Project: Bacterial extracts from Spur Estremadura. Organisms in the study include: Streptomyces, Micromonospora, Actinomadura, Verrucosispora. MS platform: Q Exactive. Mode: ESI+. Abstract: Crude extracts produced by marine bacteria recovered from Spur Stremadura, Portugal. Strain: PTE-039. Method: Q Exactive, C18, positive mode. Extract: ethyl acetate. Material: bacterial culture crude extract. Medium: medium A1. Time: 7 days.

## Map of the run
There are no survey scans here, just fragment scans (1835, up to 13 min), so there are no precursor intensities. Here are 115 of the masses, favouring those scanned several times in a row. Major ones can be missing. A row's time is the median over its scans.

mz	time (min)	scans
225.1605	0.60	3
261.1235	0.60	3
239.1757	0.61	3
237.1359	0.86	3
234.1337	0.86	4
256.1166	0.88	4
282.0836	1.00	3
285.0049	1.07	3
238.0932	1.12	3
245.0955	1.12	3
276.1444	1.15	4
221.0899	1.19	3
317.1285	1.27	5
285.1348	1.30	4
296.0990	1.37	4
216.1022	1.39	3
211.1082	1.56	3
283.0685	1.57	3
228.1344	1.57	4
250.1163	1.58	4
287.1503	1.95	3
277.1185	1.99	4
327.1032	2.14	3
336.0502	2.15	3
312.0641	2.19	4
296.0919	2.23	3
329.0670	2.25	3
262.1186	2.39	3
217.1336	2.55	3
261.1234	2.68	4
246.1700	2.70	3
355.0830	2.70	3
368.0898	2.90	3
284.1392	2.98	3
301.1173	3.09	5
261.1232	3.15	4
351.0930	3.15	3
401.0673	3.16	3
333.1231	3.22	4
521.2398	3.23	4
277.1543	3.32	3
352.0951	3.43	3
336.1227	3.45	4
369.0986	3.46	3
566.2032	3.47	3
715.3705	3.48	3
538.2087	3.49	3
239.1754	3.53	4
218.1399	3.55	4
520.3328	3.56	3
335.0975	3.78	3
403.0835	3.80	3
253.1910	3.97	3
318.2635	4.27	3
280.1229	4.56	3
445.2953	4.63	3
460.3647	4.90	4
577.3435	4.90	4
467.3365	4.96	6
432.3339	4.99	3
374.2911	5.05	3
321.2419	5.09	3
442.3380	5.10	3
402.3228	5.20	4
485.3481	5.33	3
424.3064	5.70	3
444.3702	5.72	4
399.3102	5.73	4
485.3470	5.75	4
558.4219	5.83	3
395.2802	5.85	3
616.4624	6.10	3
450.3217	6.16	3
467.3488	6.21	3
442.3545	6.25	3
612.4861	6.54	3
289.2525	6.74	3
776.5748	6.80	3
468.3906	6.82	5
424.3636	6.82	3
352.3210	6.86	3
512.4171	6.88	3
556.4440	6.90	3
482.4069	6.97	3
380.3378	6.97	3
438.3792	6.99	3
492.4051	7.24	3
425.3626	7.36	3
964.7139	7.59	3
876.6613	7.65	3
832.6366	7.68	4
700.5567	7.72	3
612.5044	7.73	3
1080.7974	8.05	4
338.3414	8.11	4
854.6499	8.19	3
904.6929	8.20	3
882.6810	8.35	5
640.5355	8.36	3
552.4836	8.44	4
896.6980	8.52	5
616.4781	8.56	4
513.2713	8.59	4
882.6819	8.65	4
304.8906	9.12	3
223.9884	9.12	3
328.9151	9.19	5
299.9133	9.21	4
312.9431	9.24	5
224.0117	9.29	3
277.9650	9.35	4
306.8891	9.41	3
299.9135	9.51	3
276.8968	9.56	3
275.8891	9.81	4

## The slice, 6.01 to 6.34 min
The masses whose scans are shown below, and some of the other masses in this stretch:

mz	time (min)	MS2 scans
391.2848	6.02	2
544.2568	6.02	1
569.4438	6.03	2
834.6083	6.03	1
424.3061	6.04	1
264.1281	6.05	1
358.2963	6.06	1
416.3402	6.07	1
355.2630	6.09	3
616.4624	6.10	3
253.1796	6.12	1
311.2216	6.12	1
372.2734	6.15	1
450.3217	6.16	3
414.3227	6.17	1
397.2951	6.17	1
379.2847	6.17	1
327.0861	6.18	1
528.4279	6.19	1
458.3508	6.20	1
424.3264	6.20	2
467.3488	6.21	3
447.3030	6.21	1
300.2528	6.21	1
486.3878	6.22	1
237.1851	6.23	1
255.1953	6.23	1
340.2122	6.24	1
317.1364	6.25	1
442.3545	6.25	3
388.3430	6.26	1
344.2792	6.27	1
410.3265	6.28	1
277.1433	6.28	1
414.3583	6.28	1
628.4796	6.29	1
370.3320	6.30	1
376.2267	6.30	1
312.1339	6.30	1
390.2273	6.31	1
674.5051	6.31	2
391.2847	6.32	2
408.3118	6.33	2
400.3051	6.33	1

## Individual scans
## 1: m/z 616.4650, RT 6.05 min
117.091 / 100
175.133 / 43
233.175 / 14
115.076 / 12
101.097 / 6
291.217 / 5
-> PPG (10), CC(O)COC(C)COC(C)COC(C)COC(C)COC(C)COC(C)COC(C)COC(C)COC(C)CO or a close isomer (C30H62O11, [M+NH4]+). Confidence 0.94. Class: Organooxygen compounds.
Annotated peaks: 101.097 C6H13O+; 115.076 C6H11O2+; 117.091 C6H13O2+; 175.133 C9H19O3+; 233.175 C12H25O4+; 291.217 C15H31O5+
Ranked candidates for C30H62O11 [M+NH4]+: PPG (10), CC(O)COC(C)COC(C)COC(C)COC(C)COC(C)COC(C)COC(C)COC(C)COC(C)CO, p=0.48; CC(O)COC(C)COC(C)COC(C)COC(C)COCC(C)OCC(C)OCC(C)OCC(C)OCC(C)O, p=0.10; something else, p=0.42

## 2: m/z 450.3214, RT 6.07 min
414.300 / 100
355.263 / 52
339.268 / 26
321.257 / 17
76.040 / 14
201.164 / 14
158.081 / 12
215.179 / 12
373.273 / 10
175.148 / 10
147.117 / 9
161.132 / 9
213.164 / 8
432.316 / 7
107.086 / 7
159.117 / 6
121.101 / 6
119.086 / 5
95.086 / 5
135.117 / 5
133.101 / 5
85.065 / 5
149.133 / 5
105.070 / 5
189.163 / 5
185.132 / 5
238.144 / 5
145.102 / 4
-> [M+H]+, C26H43NO5, C12CCC3(C)C(C(C)CCC(=O)NCC(=O)O)CCC3C1C(O)CC1CC(O)CCC12C, Glycoursodeoxycholic acid [level 2] The isomer glycodeoxycholic acid (CC(CCC(=O)NCC(=O)O)C1CCC2C3CCC4CC(O)CCC4(C)C3CC(O)C12C) fits about as well.
Annotated peaks: 76.040 C2H6NO2+; 85.065 C5H9O+; 95.086 C7H11+; 105.070 C8H9+; 107.086 C8H11+; 119.086 C9H11+; 121.101 C9H13+; 133.101 C10H13+; 135.117 C10H15+; 145.102 C11H13+; 147.117 C11H15+; 149.133 C11H17+; 158.081 C7H12NO3+; 159.117 C12H15+; 161.132 C12H17+; 175.148 C13H19+; 185.132 C14H17+; 189.163 C14H21+; 201.164 C15H21+; 213.164 C16H21+; 215.179 C16H23+; 238.144 C13H20NO3+; 321.257 C24H33+; 339.268 C24H35O+; 414.300 C26H40NO3+ loss of 2 H2O

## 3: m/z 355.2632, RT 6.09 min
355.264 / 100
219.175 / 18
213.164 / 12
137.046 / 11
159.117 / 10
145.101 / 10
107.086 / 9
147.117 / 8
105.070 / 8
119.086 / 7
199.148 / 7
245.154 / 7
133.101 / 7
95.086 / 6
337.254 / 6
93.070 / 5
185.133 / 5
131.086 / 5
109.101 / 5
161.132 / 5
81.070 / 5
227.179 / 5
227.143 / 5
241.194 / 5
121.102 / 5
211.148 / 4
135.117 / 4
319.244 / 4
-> Likely formula C24H38O4 ([M+H-2H2O]+, ion C24H35O2+). Confidence 0.93.
Annotated peaks: 81.070 C6H9+; 93.070 C7H9+; 95.086 C7H11+; 105.070 C8H9+; 107.086 C8H11+; 109.101 C8H13+; 119.086 C9H11+; 121.102 C9H13+; 131.086 C10H11+; 133.101 C10H13+; 135.117 C10H15+; 145.101 C11H13+; 147.117 C11H15+; 159.117 C12H15+ loss of C12H20O2; 161.132 C12H17+ loss of C12H18O2; 185.133 C14H17+ loss of C10H18O2; 199.148 C15H19+ loss of C9H16O2; 211.148 C16H19+ loss of C8H16O2; 213.164 C16H21+ loss of C8H14O2; 219.175 C15H23O+ loss of C9H12O; 227.143 C16H19O+ loss of C8H16O; 227.179 C17H23+ loss of C7H12O2; 241.194 C18H25+ loss of C6H10O2; 245.154 C16H21O2+ loss of C8H14; 337.254 C24H33O+ loss of H2O; 355.264 precursor
Ranked candidates for C24H38O4 [M+H-2H2O]+: Apocholic acid, CC(CCC(=O)O)C1CCC2=C3CCC4CC(O)CCC4(C)C3CC(O)C21C, p=0.24; CC(CCC(=O)O)C1CCC2C3C(O)CC4CCC=CC4(C)C3CC(O)C12C, p=0.12; something else, p=0.64

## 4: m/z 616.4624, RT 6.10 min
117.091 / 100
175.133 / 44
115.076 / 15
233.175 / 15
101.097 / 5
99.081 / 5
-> PPG (10), CC(O)COC(C)COC(C)COC(C)COC(C)COC(C)COC(C)COC(C)COC(C)COC(C)CO or a close isomer (C30H62O11, [M+NH4]+). Confidence 0.95. Class: Organooxygen compounds.
Annotated peaks: 99.081 C6H11O+; 101.097 C6H13O+; 115.076 C6H11O2+; 117.091 C6H13O2+; 175.133 C9H19O3+; 233.175 C12H25O4+
Ranked candidates for C30H62O11 [M+NH4]+: PPG (10), CC(O)COC(C)COC(C)COC(C)COC(C)COC(C)COC(C)COC(C)COC(C)COC(C)CO, p=0.48; CC(O)COC(C)COC(C)COC(C)COC(C)COCC(C)OCC(C)OCC(C)OCC(C)OCC(C)O, p=0.10; something else, p=0.42

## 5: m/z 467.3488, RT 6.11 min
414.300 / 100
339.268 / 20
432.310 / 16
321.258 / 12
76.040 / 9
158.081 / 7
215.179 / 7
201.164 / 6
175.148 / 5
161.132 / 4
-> Comes out with scan 2, and the two masses fit one molecule, C26H43NO5, as [M+H]+ there and [M+NH4]+ here. [M+NH4]+ of C26H43NO5. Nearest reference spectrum Glycoursodeoxycholic acid, CC(CCC(=O)NCC(=O)O)C1CCC2C3C(O)CC4CC(O)CCC4(C)C3CCC12C; the fit is partial, so an isomer is as likely.
Annotated peaks: 76.040 C2H6NO2+; 158.081 C7H12NO3+; 161.132 C12H17+; 175.148 C13H19+; 201.164 C15H21+; 215.179 C16H23+; 321.258 C24H33+; 339.268 C24H35O+; 414.300 C26H40NO3+ loss of 2 H2O + NH3; 432.310 C26H42NO4+ loss of H2O + NH3

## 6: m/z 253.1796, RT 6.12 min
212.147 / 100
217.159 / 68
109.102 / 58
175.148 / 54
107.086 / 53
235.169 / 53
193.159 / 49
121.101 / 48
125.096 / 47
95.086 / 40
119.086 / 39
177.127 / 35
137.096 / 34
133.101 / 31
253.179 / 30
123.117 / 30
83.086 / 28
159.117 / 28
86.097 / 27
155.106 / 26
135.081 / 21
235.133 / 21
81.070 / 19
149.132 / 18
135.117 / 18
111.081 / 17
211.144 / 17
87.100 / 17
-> Neutral losses: H2O to 235.169, 2 H2O to 217.159, C2H4O2 to 193.159. Small ions: 155.106 C9H15O2+, 149.132 C11H17+, 137.096 C9H13O+, 135.117 C10H15+, 135.081 C9H11O+, 133.101 C10H13+, 125.096 C8H13O+, 123.117 C9H15+, 121.101 C9H13+, 119.086 C9H11+, 111.081 C7H11O+, 109.102 C8H13+, 107.086 C8H11+, 95.086 C7H11+, 86.097 C5H12N+, 83.086 C6H11+, 81.070 C6H9+. Possible markers: 86.097 (leucine or isoleucine immonium). No formula scored well. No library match.

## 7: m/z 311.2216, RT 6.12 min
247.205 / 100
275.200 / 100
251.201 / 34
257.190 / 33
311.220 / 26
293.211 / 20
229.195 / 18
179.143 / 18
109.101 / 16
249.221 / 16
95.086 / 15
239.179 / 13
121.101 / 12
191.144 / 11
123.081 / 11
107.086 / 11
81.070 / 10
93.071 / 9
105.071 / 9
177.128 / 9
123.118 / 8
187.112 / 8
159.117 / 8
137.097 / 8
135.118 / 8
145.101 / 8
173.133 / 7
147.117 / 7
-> Composition C18H31O4+; not identified further. Confidence 1.00.
Annotated peaks: 81.070 C6H9+; 93.071 C7H9+; 95.086 C7H11+; 105.071 C8H9+; 107.086 C8H11+; 109.101 C8H13+; 121.101 C9H13+ loss of C9H18O4; 123.081 C8H11O+ loss of C10H20O3; 123.118 C9H15+ loss of C9H16O4; 135.118 C10H15+ loss of C8H16O4; 137.097 C9H13O+ loss of C9H18O3; 145.101 C11H13+; 147.117 C11H15+ loss of C7H16O4; 159.117 C12H15+; 177.128 C12H17O+ loss of C6H14O3; 179.143 C12H19O+ loss of C6H12O3; 191.144 C13H19O+ loss of C5H12O3; 229.195 C17H25+; 239.179 C18H23+; 247.205 C17H27O+ loss of CH2O2 + H2O; 249.221 C17H29O+ loss of CH2O3; 251.201 C16H27O2+ loss of C2H4O2; 257.190 C18H25O+ loss of 3 H2O; 275.200 C18H27O2+ loss of 2 H2O; 293.211 C18H29O3+ loss of H2O; 311.220 precursor

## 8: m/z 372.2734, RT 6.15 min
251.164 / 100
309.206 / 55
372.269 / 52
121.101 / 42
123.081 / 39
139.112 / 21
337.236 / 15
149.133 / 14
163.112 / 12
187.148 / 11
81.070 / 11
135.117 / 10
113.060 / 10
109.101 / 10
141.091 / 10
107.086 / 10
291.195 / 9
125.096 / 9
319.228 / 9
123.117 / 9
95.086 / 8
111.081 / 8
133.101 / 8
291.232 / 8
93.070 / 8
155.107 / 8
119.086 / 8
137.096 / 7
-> Neutral losses: H2O + NH3 to 337.236. Small ions: 163.112 C11H15O+, 155.107 C9H15O2+, 149.133 C11H17+, 141.091 C8H13O2+, 139.112 C9H15O+, 137.096 C9H13O+, 135.117 C10H15+, 133.101 C10H13+, 125.096 C8H13O+, 123.117 C9H15+, 123.081 C8H11O+, 121.101 C9H13+, 119.086 C9H11+, 113.060 C6H9O2+, 111.081 C7H11O+, 109.101 C8H13+, 107.086 C8H11+, 95.086 C7H11+, 93.070 C7H9+, 81.070 C6H9+. Tentative formulas, best first: C20H38NO5+, score 0.44. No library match.

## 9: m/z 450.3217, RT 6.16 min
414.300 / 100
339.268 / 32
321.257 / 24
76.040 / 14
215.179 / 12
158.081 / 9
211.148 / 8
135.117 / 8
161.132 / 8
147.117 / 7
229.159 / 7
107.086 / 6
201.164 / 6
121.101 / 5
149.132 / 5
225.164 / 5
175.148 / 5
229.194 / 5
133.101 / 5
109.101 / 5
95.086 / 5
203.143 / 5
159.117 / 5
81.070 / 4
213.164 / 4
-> Glycoursodeoxycholic acid, CC(CCC(=O)NCC(=O)O)C1CCC2C3C(O)CC4CC(O)CCC4(C)C3CCC12C or a close isomer (C26H43NO5, [M+H]+). Confidence 0.98. Class: Steroids and steroid derivatives.
Annotated peaks: 76.040 C2H6NO2+; 81.070 C6H9+; 95.086 C7H11+; 107.086 C8H11+; 109.101 C8H13+; 121.101 C9H13+; 133.101 C10H13+; 135.117 C10H15+; 147.117 C11H15+; 149.132 C11H17+; 158.081 C7H12NO3+; 159.117 C12H15+; 161.132 C12H17+; 175.148 C13H19+; 201.164 C15H21+; 203.143 C14H19O+; 211.148 C16H19+; 213.164 C16H21+; 215.179 C16H23+; 225.164 C17H21+; 229.159 C16H21O+; 229.194 C17H25+; 321.257 C24H33+; 339.268 C24H35O+; 414.300 C26H40NO3+ loss of 2 H2O

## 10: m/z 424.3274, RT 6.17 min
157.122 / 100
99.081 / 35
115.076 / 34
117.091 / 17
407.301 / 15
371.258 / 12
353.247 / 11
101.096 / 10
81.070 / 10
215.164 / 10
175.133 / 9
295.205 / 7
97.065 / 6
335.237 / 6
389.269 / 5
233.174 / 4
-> [M+NH4]+ of C21H42O7; best candidate, uncertain: C=CCOCC(C)OCC(C)OCC(C)OCC(C)OCC(C)OCC(C)O. Confidence 0.61. Class: Organooxygen compounds.
Annotated peaks: 81.070 C6H9+; 97.065 C6H9O+; 99.081 C6H11O+; 101.096 C6H13O+; 115.076 C6H11O2+; 117.091 C6H13O2+; 157.122 C9H17O2+; 175.133 C9H19O3+; 215.164 C12H23O3+; 233.174 C12H25O4+ loss of C9H21NO3; 407.301 C21H43O7+ loss of NH3
Ranked candidates for C21H42O7 [M+NH4]+: C=CCOCC(C)OCC(C)OCC(C)OCC(C)OCC(C)OCC(C)O, p=0.61; something else, p=0.39

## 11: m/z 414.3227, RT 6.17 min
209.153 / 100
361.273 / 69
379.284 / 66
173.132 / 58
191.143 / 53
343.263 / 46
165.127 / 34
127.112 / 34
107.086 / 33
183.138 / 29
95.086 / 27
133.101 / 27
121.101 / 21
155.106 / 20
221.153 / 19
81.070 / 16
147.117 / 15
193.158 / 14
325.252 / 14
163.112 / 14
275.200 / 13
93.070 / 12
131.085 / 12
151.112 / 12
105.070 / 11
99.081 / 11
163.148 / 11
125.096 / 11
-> Tentative formulas, best first: C23H44NO5+, score 0.72. If C23H44NO5+: fragments: 379.284 C23H39O4+, 361.273 C23H37O3+, 343.263 C23H35O2+, 325.252 C23H33O+, 221.153 C14H21O2+, 209.153 C13H21O2+, 193.158 C13H21O+, 191.143 C13H19O+, 183.138 C11H19O2+, 173.132 C13H17+, 165.127 C11H17O+, 163.148 C12H19+, 163.112 C11H15O+, 155.106 C9H15O2+, 151.112 C10H15O+, 147.117 C11H15+, 133.101 C10H13+, 131.085 C10H11+, 127.112 C8H15O+, 125.096 C8H13O+, 121.101 C9H13+, 107.086 C8H11+, 105.070 C8H9+, 99.081 C6H11O+, 95.086 C7H11+, 93.070 C7H9+, 81.070 C6H9+. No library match. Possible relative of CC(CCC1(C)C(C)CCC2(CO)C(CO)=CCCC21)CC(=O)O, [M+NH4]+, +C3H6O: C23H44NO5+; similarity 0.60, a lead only.

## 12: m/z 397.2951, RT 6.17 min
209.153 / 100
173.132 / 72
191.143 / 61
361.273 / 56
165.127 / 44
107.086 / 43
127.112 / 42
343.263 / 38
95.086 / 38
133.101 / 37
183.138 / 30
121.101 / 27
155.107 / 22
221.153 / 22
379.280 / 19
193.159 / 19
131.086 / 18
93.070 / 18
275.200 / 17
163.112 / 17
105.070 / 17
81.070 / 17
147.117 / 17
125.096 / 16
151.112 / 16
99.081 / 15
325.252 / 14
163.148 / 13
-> Tentative composition C23H41O5+. Another ion of the same compound would help confirm this. Confidence 0.71.
Annotated peaks: 81.070 C6H9+; 93.070 C7H9+; 95.086 C7H11+; 99.081 C6H11O+; 105.070 C8H9+; 107.086 C8H11+; 121.101 C9H13+; 125.096 C8H13O+; 127.112 C8H15O+; 131.086 C10H11+; 133.101 C10H13+; 147.117 C11H15+; 151.112 C10H15O+; 155.107 C9H15O2+; 163.112 C11H15O+; 163.148 C12H19+; 165.127 C11H17O+; 173.132 C13H17+; 183.138 C11H19O2+; 191.143 C13H19O+; 193.159 C13H21O+; 209.153 C13H21O2+ loss of C10H20O3; 221.153 C14H21O2+ loss of C9H20O3; 325.252 C23H33O+; 343.263 C23H35O2+ loss of 3 H2O; 361.273 C23H37O3+ loss of 2 H2O

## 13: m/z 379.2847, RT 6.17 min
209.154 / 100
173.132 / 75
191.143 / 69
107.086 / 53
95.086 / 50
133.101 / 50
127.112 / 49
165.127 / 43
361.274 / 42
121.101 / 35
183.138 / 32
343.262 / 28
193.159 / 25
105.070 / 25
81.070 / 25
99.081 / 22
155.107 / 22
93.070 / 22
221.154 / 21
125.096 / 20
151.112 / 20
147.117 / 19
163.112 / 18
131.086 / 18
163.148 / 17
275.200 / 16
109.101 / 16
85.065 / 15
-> Tentative composition C23H39O4+. Confidence 0.76.
Annotated peaks: 81.070 C6H9+; 85.065 C5H9O+; 93.070 C7H9+; 95.086 C7H11+; 99.081 C6H11O+; 105.070 C8H9+; 107.086 C8H11+; 109.101 C8H13+; 121.101 C9H13+; 125.096 C8H13O+; 127.112 C8H15O+; 131.086 C10H11+; 133.101 C10H13+; 147.117 C11H15+; 151.112 C10H15O+; 155.107 C9H15O2+; 163.112 C11H15O+; 163.148 C12H19+; 165.127 C11H17O+; 173.132 C13H17+; 183.138 C11H19O2+ loss of C12H20O2; 191.143 C13H19O+ loss of C10H20O3; 193.159 C13H21O+ loss of C10H18O3; 209.154 C13H21O2+ loss of C10H18O2; 221.154 C14H21O2+ loss of C9H18O2; 275.200 C18H27O2+ loss of C5H12O2; 343.262 C23H35O2+ loss of 2 H2O; 361.274 C23H37O3+ loss of H2O

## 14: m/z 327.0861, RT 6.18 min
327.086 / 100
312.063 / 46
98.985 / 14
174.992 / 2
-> Likely formula C18H14O6 ([M+H]+, ion C18H15O6+). Confidence 0.95.
Annotated peaks: 312.063 C17H12O6+•; 327.086 precursor
Ranked candidates for C18H14O6 [M+H]+: COc1ccc(-c2cc(=O)c3c(OC)c4c(cc3o2)OCO4)cc1 (in silico), p=0.12; Tlatlancuayin, COc1ccccc1-c1coc2cc3c(c(OC)c2c1=O)OCO3, p=0.04; Irisolone methyl ether, COc1ccc(-c2coc3cc4c(c(OC)c3c2=O)OCO4)cc1, p=0.03; something else, p=0.81

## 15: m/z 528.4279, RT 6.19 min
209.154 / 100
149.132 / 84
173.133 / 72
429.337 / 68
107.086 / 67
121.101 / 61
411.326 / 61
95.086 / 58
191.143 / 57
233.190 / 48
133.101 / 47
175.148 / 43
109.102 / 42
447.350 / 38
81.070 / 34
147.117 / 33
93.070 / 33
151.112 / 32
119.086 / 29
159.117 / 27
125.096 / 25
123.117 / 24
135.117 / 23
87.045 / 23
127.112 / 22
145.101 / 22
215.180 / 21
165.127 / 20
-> Small ions: 173.133 C13H17+, 159.117 C12H15+, 151.112 C10H15O+, 149.132 C11H17+, 147.117 C11H15+, 145.101 C11H13+, 135.117 C10H15+, 133.101 C10H13+, 127.112 C8H15O+, 125.096 C8H13O+, 123.117 C9H15+, 121.101 C9H13+, 119.086 C9H11+, 109.102 C8H13+, 107.086 C8H11+, 95.086 C7H11+, 93.070 C7H9+, 87.045 C4H7O2+, 81.070 C6H9+. Tentative formulas, best first: C30H58NO6+, score 0.31. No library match.

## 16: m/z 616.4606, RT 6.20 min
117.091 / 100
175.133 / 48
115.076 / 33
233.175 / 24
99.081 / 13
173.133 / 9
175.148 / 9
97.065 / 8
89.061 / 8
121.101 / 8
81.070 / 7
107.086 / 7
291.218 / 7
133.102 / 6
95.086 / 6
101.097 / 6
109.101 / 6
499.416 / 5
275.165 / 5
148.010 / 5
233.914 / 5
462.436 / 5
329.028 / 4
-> PPG (10), CC(O)COC(C)COC(C)COC(C)COC(C)COC(C)COC(C)COC(C)COC(C)COC(C)CO or a close isomer (C30H62O11, [M+NH4]+). Confidence 0.91.
Annotated peaks: 81.070 C6H9+; 89.061 C4H9O2+; 95.086 C7H11+; 97.065 C6H9O+; 99.081 C6H11O+; 101.097 C6H13O+; 107.086 C8H11+; 109.101 C8H13+; 115.076 C6H11O2+; 117.091 C6H13O2+; 121.101 C9H13+; 173.133 C13H17+; 175.133 C9H19O3+; 175.148 C13H19+; 233.175 C12H25O4+; 275.165 C17H23O3+
Ranked candidates for C30H62O11 [M+NH4]+: PPG (10), CC(O)COC(C)COC(C)COC(C)COC(C)COC(C)COC(C)COC(C)COC(C)COC(C)CO, p=0.46; CC(O)COC(C)COC(C)COC(C)COC(C)COCC(C)OCC(C)OCC(C)OCC(C)OCC(C)O, p=0.10; something else, p=0.44

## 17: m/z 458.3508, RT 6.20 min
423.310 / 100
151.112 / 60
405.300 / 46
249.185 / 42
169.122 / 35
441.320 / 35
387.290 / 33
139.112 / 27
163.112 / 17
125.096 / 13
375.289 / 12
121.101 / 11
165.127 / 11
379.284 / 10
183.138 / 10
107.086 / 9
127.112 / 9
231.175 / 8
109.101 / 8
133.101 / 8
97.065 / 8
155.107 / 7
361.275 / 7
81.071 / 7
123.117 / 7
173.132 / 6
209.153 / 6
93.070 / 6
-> Small ions: 173.132 C13H17+, 169.122 C10H17O2+, 165.127 C11H17O+, 163.112 C11H15O+, 155.107 C9H15O2+, 151.112 C10H15O+, 139.112 C9H15O+, 133.101 C10H13+, 127.112 C8H15O+, 125.096 C8H13O+, 123.117 C9H15+, 121.101 C9H13+, 109.101 C8H13+, 107.086 C8H11+, 97.065 C6H9O+, 93.070 C7H9+, 81.071 C6H9+. No formula scored well. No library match.

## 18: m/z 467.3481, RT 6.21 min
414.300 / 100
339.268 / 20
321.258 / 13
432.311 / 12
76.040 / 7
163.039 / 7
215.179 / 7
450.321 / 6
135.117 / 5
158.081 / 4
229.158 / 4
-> Appears at about the same time as scan 2, and the two masses fit one molecule, C26H43NO5, as [M+H]+ there and [M+NH4]+ here. Glycoursodeoxycholic acid, CC(CCC(=O)NCC(=O)O)C1CCC2C3C(O)CC4CC(O)CCC4(C)C3CCC12C or a close isomer (C26H43NO5, [M+NH4]+). Confidence 0.93.
Annotated peaks: 76.040 C2H6NO2+; 135.117 C10H15+; 158.081 C7H12NO3+; 163.039 C9H7O3+; 215.179 C16H23+; 229.158 C16H21O+; 321.258 C24H33+; 339.268 C24H35O+; 414.300 C26H40NO3+ loss of 2 H2O + NH3; 432.311 C26H42NO4+ loss of H2O + NH3; 450.321 C26H44NO5+ loss of NH3
Ranked candidates for C26H43NO5 [M+NH4]+: Glycoursodeoxycholic acid, CC(CCC(=O)NCC(=O)O)C1CCC2C3C(O)CC4CC(O)CCC4(C)C3CCC12C, p=0.29; glycodeoxycholic acid, CC(CCC(=O)NCC(=O)O)C1CCC2C3CCC4CC(O)CCC4(C)C3CC(O)C12C, p=0.12; Glycohyodeoxycholic acid, CC(CCC(=O)NCC(=O)O)C1CCC2C3CC(O)C4CC(O)CCC4(C)C3CCC12C, p=0.06; something else, p=0.53

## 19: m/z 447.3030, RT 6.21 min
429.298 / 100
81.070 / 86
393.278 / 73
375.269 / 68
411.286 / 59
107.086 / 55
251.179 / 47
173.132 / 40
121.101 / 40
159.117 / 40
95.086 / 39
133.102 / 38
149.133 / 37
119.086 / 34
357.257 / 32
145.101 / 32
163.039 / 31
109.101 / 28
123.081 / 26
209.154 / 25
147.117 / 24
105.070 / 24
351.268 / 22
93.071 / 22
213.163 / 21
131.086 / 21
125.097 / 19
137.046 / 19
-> Small ions: 173.132 C13H17+, 159.117 C12H15+, 149.133 C11H17+, 147.117 C11H15+, 145.101 C11H13+, 137.046 C5H5N4O+, 133.102 C10H13+, 131.086 C10H11+, 125.097 C8H13O+, 123.081 C8H11O+, 121.101 C9H13+, 119.086 C9H11+, 109.101 C8H13+, 107.086 C8H11+, 105.070 C8H9+, 95.086 C7H11+, 93.071 C7H9+, 81.070 C6H9+. No formula scored well. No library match.

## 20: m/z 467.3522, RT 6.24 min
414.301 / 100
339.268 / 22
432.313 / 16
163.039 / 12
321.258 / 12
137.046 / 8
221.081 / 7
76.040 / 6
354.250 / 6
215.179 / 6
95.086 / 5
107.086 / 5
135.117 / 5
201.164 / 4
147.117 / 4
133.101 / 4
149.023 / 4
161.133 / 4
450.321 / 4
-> Comes out with scan 2, and the two masses fit one molecule, C26H43NO5, as [M+H]+ there and [M+NH4]+ here. From this scan alone: Small ions: 137.046 C5H5N4O+, 107.086 C8H11+, 95.086 C7H11+, 76.040 C2H6NO2+. No formula scored well. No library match.

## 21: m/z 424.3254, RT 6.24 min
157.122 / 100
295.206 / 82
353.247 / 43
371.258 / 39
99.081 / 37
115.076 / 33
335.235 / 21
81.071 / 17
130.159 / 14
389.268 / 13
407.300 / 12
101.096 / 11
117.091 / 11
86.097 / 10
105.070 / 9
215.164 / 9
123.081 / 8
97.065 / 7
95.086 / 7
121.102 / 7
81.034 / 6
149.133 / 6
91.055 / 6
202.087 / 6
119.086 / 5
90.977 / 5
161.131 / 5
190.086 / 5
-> Likely formula C21H42O7 ([M+NH4]+, ion C21H46NO7+). This scan alone may not settle the call. Confidence 0.77.
Annotated peaks: 81.034 C5H5O+; 81.071 C6H9+; 91.055 C7H7+; 95.086 C7H11+; 97.065 C6H9O+; 99.081 C6H11O+; 101.096 C6H13O+; 105.070 C8H9+; 115.076 C6H11O2+; 117.091 C6H13O2+; 119.086 C9H11+; 121.102 C9H13+; 123.081 C8H11O+; 149.133 C11H17+; 157.122 C9H17O2+; 215.164 C12H23O3+; 407.300 C21H43O7+ loss of NH3
Ranked candidates for C21H42O7 [M+NH4]+: C=CCOCC(C)OCC(C)OCC(C)OCC(C)OCC(C)OCC(C)O, p=0.44; something else, p=0.56

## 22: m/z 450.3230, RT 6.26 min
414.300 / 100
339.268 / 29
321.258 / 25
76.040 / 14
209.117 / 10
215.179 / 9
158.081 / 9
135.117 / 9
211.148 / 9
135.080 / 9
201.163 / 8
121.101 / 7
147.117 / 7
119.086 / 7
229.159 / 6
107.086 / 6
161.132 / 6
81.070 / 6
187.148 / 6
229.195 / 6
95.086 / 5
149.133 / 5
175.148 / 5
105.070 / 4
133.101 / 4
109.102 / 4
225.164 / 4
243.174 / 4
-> Glycoursodeoxycholic acid, CC(CCC(=O)NCC(=O)O)C1CCC2C3C(O)CC4CC(O)CCC4(C)C3CCC12C or a close isomer (C26H43NO5, [M+H]+). Confidence 0.97.
Annotated peaks: 76.040 C2H6NO2+; 81.070 C6H9+; 95.086 C7H11+; 105.070 C8H9+; 107.086 C8H11+; 109.102 C8H13+; 119.086 C9H11+; 121.101 C9H13+; 133.101 C10H13+; 135.080 C9H11O+; 135.117 C10H15+; 147.117 C11H15+; 149.133 C11H17+; 158.081 C7H12NO3+; 161.132 C12H17+; 175.148 C13H19+; 187.148 C14H19+; 201.163 C15H21+; 209.117 C12H17O3+; 211.148 C16H19+; 215.179 C16H23+; 225.164 C17H21+; 229.159 C16H21O+; 229.195 C17H25+; 243.174 C17H23O+; 321.258 C24H33+; 339.268 C24H35O+; 414.300 C26H40NO3+ loss of 2 H2O

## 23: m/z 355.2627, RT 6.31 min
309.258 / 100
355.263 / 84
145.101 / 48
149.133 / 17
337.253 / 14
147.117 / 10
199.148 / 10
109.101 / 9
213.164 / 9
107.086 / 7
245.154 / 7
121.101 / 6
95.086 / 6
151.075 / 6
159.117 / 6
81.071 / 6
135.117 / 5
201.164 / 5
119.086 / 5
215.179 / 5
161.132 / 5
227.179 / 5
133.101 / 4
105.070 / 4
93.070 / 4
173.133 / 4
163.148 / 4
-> Composition C24H35O2+; not identified further. Confidence 1.00. Class: Steroids and steroid derivatives. Possibly formed in the source.
Annotated peaks: 81.071 C6H9+; 93.070 C7H9+; 95.086 C7H11+; 105.070 C8H9+; 107.086 C8H11+; 109.101 C8H13+; 119.086 C9H11+; 121.101 C9H13+; 133.101 C10H13+; 135.117 C10H15+; 145.101 C11H13+; 147.117 C11H15+; 149.133 C11H17+; 151.075 C9H11O2+; 159.117 C12H15+ loss of C12H20O2; 161.132 C12H17+ loss of C12H18O2; 163.148 C12H19+ loss of C12H16O2; 173.133 C13H17+ loss of C11H18O2; 199.148 C15H19+ loss of C9H16O2; 201.164 C15H21+ loss of C9H14O2; 213.164 C16H21+ loss of C8H14O2; 215.179 C16H23+ loss of C8H12O2; 227.179 C17H23+ loss of C7H12O2; 245.154 C16H21O2+ loss of C8H14; 309.258 C23H33+ loss of CH2O2; 337.253 C24H33O+ loss of H2O; 355.263 precursor

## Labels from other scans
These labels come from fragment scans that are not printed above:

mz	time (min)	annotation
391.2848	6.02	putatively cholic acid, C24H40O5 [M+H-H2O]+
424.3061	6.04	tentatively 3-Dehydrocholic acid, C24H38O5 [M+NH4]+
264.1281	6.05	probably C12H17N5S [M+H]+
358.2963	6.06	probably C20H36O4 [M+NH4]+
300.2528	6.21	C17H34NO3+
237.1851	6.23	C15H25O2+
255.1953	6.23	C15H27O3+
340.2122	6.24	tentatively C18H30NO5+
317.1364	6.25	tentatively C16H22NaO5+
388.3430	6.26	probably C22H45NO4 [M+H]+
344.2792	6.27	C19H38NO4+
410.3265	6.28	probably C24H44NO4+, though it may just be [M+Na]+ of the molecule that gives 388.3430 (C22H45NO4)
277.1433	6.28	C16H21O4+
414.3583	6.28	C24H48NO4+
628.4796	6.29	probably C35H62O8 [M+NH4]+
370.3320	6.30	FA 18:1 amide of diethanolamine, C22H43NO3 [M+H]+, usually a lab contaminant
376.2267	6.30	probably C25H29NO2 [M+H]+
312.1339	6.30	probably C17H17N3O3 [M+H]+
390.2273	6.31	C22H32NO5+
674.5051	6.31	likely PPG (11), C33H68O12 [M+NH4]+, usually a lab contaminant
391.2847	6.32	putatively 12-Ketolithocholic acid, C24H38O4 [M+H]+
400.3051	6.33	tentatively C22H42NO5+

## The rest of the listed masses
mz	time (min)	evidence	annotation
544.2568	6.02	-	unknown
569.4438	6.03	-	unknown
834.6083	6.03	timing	probably [2M+NH4]+ of the molecule that gives 391.2848 (putatively cholic acid)
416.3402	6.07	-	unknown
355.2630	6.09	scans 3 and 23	probably C24H38O4 [M+H-2H2O]+
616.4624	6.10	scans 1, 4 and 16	PPG (10) or an isomer, C30H62O11 [M+NH4]+, usually a lab contaminant
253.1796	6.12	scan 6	unknown
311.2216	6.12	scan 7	C18H31O4+
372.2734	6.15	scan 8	unknown
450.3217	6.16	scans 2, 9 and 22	putatively Glycoursodeoxycholic acid or an isomer, C26H43NO5 [M+H]+
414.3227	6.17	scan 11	unknown
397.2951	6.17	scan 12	tentatively C23H41O5+
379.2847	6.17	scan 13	tentatively C23H39O4+
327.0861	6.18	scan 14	probably C18H14O6 [M+H]+
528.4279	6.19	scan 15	unknown
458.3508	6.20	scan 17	unknown
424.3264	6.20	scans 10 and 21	tentatively C=CCOCC(C)OCC(C)OCC(C)OCC(C)OCC(C)OCC(C)O, C21H42O7 [M+NH4]+, usually a lab contaminant
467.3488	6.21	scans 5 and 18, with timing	probably [M+NH4]+ of the molecule that gives 450.3217 (putatively Glycoursodeoxycholic acid or an isomer)
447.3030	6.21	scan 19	unknown
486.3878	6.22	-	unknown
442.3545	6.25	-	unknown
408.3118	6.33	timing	probably [M+NH4]+ of the molecule that gives 391.2847 (putatively 12-Ketolithocholic acid)

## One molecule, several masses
- At 6.02 min, 2 masses probably come from one molecule, putatively cholic acid (C24H40O5): 391.2848 [M+H-H2O]+ and 834.6083 [2M+NH4]+.
- At 6.16 min, 2 masses probably come from one molecule, putatively Glycoursodeoxycholic acid or an isomer (C26H43NO5): 450.3217 [M+H]+ and 467.3488 [M+NH4]+.
- At 6.32 min, 2 masses probably come from one molecule, putatively 12-Ketolithocholic acid (C24H38O4): 391.2847 [M+H]+ and 408.3118 [M+NH4]+.